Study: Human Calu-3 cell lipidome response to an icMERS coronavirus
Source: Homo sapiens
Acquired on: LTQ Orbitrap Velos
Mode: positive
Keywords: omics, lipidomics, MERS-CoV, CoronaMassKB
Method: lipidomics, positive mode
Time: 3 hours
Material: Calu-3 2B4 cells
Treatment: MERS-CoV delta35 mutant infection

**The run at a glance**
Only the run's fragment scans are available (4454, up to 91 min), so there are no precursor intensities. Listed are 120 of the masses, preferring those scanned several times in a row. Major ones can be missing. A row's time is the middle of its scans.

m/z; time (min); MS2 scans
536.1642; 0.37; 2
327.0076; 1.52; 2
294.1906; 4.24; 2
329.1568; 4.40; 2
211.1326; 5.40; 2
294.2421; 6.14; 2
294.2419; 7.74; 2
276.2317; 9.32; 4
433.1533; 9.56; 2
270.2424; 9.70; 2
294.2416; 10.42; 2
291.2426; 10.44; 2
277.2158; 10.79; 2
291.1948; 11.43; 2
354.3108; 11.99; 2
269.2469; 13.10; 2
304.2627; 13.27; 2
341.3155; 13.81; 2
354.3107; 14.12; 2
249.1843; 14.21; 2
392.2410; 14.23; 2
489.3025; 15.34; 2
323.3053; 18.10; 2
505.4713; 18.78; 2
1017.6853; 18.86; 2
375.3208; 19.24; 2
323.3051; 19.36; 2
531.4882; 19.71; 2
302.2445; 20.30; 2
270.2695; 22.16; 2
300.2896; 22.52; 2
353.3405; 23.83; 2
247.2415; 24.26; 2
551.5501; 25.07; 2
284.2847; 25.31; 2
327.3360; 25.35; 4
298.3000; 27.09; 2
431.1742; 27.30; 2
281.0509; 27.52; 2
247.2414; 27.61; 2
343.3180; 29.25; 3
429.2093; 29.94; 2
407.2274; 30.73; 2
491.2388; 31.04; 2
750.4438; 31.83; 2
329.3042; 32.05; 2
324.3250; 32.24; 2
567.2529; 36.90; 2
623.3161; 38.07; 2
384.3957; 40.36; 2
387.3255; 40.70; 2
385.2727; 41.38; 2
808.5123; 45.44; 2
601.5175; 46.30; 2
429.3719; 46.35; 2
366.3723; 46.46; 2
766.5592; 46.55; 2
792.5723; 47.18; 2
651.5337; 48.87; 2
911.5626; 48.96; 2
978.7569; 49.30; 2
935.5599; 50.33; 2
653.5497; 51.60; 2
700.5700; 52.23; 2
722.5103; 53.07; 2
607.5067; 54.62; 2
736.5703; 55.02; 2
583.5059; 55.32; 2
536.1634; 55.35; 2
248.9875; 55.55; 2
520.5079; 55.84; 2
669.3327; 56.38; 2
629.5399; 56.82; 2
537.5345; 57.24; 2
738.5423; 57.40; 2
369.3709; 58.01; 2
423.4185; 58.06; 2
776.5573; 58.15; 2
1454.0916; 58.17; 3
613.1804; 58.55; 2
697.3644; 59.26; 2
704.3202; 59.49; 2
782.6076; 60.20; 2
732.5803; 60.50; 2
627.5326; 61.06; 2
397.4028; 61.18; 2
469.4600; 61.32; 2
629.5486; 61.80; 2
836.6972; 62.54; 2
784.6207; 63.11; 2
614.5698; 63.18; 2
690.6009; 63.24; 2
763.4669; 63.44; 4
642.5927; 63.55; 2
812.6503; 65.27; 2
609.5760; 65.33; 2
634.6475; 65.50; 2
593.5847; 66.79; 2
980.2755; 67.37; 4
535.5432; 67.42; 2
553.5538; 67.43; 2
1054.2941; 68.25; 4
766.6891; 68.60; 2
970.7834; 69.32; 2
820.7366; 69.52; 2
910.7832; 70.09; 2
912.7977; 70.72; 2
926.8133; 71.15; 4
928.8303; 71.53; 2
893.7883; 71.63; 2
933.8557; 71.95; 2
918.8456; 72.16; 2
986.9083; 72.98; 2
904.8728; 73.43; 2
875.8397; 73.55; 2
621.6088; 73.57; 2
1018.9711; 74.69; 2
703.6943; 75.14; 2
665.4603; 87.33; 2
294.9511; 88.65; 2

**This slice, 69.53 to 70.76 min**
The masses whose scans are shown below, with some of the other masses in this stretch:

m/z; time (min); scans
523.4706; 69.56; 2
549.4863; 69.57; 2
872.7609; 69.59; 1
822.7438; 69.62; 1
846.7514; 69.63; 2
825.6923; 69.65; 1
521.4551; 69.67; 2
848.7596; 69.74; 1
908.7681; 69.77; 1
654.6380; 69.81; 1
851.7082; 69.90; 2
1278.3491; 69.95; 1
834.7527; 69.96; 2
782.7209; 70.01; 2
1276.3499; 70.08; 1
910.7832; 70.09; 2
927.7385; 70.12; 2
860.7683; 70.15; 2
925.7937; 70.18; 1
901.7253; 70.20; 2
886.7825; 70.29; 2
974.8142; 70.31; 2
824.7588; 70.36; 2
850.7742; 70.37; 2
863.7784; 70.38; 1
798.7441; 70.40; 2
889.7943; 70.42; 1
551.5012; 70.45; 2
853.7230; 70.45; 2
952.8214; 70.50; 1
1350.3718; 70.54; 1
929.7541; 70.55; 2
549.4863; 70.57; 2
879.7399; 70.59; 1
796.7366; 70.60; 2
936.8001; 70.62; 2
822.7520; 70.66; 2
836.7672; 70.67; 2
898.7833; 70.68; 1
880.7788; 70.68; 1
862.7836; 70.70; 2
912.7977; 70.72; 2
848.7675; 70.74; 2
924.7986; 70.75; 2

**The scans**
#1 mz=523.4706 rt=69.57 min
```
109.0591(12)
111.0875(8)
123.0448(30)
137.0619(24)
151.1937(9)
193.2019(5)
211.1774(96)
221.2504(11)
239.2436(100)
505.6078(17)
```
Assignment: Composition C33H63O4+; not identified further. A better scan would help confirm this.

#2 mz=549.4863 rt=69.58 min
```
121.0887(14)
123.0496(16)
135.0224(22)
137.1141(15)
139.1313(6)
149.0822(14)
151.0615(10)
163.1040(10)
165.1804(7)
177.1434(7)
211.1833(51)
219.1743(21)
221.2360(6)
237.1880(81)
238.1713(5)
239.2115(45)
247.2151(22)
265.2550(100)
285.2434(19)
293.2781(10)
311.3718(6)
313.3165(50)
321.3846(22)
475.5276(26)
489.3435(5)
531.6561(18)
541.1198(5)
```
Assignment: Best ion formula, uncertain: C35H65O4+. A better scan would help confirm this.

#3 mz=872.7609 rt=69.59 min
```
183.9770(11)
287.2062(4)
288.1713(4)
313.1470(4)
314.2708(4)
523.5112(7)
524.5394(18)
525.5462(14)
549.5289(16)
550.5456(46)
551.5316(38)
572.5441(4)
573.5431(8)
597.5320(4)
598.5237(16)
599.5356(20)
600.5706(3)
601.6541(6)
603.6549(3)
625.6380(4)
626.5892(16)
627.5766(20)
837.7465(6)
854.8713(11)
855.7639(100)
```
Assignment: Best ion formula, uncertain: C55H100NO6+. The selected precursor is its M+2 isotope peak.

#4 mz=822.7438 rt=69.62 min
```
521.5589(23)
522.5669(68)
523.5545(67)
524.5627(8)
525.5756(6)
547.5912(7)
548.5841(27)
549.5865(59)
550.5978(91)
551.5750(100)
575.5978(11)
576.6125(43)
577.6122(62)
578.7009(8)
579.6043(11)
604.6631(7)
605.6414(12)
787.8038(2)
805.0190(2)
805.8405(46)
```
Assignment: Best ion formula, uncertain: C51H98NO6+. The selected precursor is its M+2 isotope peak.

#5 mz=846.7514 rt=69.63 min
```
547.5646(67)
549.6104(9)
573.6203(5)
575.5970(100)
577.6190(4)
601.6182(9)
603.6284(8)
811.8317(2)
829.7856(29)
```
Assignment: Best ion formula, uncertain: C53H100NO6+. A better scan would help confirm this. Estimated probability 0.84.

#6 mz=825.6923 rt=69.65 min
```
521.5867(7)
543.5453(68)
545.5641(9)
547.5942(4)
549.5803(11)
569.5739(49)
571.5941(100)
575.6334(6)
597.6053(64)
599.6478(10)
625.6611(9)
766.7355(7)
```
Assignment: Composition C51H94NaO6+; not identified further. A better scan would help confirm this.

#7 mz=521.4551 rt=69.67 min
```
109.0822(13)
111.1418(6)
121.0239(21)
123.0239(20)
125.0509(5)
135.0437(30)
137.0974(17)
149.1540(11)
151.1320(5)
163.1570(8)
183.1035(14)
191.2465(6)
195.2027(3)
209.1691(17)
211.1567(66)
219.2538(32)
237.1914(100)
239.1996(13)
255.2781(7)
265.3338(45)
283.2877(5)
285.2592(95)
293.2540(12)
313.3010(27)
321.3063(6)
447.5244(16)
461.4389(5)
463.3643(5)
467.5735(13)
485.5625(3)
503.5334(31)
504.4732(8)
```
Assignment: Best ion formula, uncertain: C33H61O4+. A better scan would help confirm this.

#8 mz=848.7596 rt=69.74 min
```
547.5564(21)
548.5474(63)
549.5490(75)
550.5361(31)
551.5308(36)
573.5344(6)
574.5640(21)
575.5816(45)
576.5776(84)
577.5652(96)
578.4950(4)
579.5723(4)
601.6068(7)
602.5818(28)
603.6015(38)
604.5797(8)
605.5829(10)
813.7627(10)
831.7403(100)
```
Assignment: Best ion formula, uncertain: C53H100NO6+. The selected precursor is its M+2 isotope peak.

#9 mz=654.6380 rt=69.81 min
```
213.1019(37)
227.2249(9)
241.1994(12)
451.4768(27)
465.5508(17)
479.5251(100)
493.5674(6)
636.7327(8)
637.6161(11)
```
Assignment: Best ion formula, uncertain: C41H84NO4+.

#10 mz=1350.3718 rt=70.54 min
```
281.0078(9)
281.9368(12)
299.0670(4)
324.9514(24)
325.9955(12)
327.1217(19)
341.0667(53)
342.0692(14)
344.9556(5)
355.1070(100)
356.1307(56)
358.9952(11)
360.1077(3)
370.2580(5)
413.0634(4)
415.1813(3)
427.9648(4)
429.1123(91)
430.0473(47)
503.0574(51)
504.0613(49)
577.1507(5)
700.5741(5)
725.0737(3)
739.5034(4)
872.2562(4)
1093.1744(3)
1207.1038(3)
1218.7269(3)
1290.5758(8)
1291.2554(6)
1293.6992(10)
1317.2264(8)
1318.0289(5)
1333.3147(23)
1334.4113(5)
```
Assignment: Likely siloxane background ion. A better scan would help confirm this. Estimated probability 0.93.

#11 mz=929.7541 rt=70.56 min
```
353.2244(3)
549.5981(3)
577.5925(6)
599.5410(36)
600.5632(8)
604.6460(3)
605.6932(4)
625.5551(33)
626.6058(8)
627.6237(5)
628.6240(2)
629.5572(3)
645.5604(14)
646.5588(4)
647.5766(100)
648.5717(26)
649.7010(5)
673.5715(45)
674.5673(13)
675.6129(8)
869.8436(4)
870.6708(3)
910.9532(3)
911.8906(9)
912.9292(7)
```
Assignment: Best ion formula, uncertain: C59H102NaO6+.
Assigned peaks: 577.5925 C39H77O2+ | 599.5410 C40H71O3+ | 605.6932 C43H89+ | 625.5551 C42H73O3+ | 645.5604 C45H73O2+ | 647.5766 C45H75O2+ | 673.5715 C41H78NaO5+

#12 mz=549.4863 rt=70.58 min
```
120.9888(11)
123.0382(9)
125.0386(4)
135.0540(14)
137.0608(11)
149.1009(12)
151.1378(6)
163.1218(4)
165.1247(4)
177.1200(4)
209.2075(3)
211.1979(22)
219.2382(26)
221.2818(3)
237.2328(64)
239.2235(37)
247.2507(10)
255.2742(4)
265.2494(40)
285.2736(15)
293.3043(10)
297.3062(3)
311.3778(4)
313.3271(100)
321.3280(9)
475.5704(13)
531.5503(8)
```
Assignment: Composition C35H65O4+; not identified further. A better scan would help confirm this.

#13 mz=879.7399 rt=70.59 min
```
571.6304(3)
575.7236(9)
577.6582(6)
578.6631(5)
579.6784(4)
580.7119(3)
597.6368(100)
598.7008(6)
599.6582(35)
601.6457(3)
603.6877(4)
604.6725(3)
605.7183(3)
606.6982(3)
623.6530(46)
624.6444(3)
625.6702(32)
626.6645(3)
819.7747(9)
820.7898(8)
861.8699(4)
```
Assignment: Best ion formula, uncertain: C57H99O6+. A better scan would help confirm this.

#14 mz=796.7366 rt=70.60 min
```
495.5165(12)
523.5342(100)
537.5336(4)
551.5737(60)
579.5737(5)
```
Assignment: Best ion formula, uncertain: C49H98NO6+.

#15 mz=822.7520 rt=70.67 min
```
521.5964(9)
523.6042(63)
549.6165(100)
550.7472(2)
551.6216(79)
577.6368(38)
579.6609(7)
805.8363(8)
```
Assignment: Best ion formula, uncertain: C51H100NO6+. A better scan would help confirm this.

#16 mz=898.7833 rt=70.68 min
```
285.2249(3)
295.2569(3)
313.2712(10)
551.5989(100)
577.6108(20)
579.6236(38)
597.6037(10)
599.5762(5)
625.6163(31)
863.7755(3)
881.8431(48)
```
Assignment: Best ion formula, uncertain: C57H104NO6+. Estimated probability 0.85.
Assigned peaks: 599.5762 C41H75O2+ | 625.6163 C43H79NO+•

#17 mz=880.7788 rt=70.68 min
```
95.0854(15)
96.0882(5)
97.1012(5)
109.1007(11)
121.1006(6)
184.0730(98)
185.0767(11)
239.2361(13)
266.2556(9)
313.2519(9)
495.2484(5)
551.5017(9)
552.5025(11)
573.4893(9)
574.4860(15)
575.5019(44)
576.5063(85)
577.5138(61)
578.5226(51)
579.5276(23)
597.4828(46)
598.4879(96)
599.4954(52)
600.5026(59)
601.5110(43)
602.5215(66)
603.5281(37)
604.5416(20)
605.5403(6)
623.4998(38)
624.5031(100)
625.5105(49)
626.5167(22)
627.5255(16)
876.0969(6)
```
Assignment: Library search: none. No formula scored well. By mass alone: 121.1006 C9H13+, 109.1007 C8H13+, 97.1012 C7H13+, 95.0854 C7H11+.

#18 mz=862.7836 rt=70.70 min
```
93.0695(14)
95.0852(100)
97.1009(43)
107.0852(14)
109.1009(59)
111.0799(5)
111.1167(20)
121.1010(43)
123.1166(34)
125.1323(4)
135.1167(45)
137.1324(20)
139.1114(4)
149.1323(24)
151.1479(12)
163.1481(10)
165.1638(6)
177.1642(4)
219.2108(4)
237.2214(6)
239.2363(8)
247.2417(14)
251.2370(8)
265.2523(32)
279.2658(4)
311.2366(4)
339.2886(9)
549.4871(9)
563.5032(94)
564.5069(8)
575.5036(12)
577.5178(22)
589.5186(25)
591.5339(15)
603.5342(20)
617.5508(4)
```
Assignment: triacylglycerol; TG 51:2; C54H100O6; [M+NH4]+.
Assigned peaks: 93.0695 C7H9+ | 95.0852 C7H11+ | 97.1009 C7H13+ | 107.0852 C8H11+ | 109.1009 C8H13+ | 111.0799 C7H11O+ | 111.1167 C8H15+ | 121.1010 C9H13+ | 123.1166 C9H15+ | 125.1323 C9H17+ | 135.1167 C10H15+ | 137.1324 C10H17+ | 139.1114 C9H15O+ | 149.1323 C11H17+ | 151.1479 C11H19+ | 163.1481 C12H19+ | 165.1638 C12H21+ | 177.1642 C13H21+ | 219.2108 C16H27+ | 237.2214 C16H29O+ | 239.2363 C16H31O+ | 247.2417 C18H31+ | 251.2370 C17H31O+ | 265.2523 C18H33O+ | 339.2886 C21H39O3+ | 549.4871 C35H65O4+ | 563.5032 C36H67O4+ | 575.5036 C37H67O4+ | 577.5178 C37H69O4+ | 589.5186 C38H69O4+ | 591.5339 C38H71O4+ | 603.5342 C39H71O4+ | 617.5508 C40H73O4+

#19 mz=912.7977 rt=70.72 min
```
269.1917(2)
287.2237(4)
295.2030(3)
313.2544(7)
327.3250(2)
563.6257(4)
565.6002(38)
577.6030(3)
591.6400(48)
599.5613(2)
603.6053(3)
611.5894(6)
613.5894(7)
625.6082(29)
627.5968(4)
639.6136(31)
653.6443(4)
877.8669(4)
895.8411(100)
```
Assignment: Best ion formula, uncertain: C58H106NO6+. A better scan would help confirm this.

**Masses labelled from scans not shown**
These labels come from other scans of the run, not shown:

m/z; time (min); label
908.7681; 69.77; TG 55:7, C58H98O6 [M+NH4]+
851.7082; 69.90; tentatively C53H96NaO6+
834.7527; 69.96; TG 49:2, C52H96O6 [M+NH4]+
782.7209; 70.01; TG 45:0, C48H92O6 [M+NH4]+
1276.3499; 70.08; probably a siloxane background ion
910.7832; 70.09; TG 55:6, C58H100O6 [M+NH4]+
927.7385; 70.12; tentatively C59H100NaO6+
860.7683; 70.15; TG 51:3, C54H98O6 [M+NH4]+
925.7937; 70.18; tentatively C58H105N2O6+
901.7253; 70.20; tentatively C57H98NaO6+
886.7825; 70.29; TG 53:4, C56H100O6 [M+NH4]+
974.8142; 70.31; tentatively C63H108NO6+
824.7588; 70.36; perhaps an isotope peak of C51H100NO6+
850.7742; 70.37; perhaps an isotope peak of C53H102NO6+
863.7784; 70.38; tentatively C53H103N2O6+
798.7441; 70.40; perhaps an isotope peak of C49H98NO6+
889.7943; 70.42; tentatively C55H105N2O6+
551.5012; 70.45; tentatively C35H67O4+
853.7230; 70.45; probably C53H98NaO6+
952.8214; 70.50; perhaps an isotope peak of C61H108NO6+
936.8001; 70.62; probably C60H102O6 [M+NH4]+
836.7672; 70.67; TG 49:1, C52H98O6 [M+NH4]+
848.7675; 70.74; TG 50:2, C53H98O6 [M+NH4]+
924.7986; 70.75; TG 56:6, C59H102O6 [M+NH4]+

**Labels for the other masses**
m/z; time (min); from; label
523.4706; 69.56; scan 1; probably C33H63O4+
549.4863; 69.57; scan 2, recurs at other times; tentatively C35H65O4+ (perhaps background, or a peak's tail)
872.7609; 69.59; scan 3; perhaps an isotope peak of C55H100NO6+
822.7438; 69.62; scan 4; perhaps an isotope peak of C51H98NO6+
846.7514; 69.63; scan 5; tentatively C53H100NO6+
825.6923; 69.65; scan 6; probably C51H94NaO6+
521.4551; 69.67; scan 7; tentatively C33H61O4+
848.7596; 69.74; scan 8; perhaps an isotope peak of C53H100NO6+
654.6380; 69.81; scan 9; tentatively C41H84NO4+
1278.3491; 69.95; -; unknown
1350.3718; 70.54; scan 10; probably a siloxane background ion
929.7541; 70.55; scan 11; tentatively C59H102NaO6+
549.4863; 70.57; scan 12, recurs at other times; probably C35H65O4+ (perhaps background, or a peak's tail)
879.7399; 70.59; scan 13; tentatively C57H99O6+
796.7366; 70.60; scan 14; tentatively C49H98NO6+
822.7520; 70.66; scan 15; tentatively C51H100NO6+
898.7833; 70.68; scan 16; tentatively C57H104NO6+
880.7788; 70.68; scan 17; unknown
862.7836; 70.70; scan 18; TG 51:2, C54H100O6 [M+NH4]+
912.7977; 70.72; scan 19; tentatively C58H106NO6+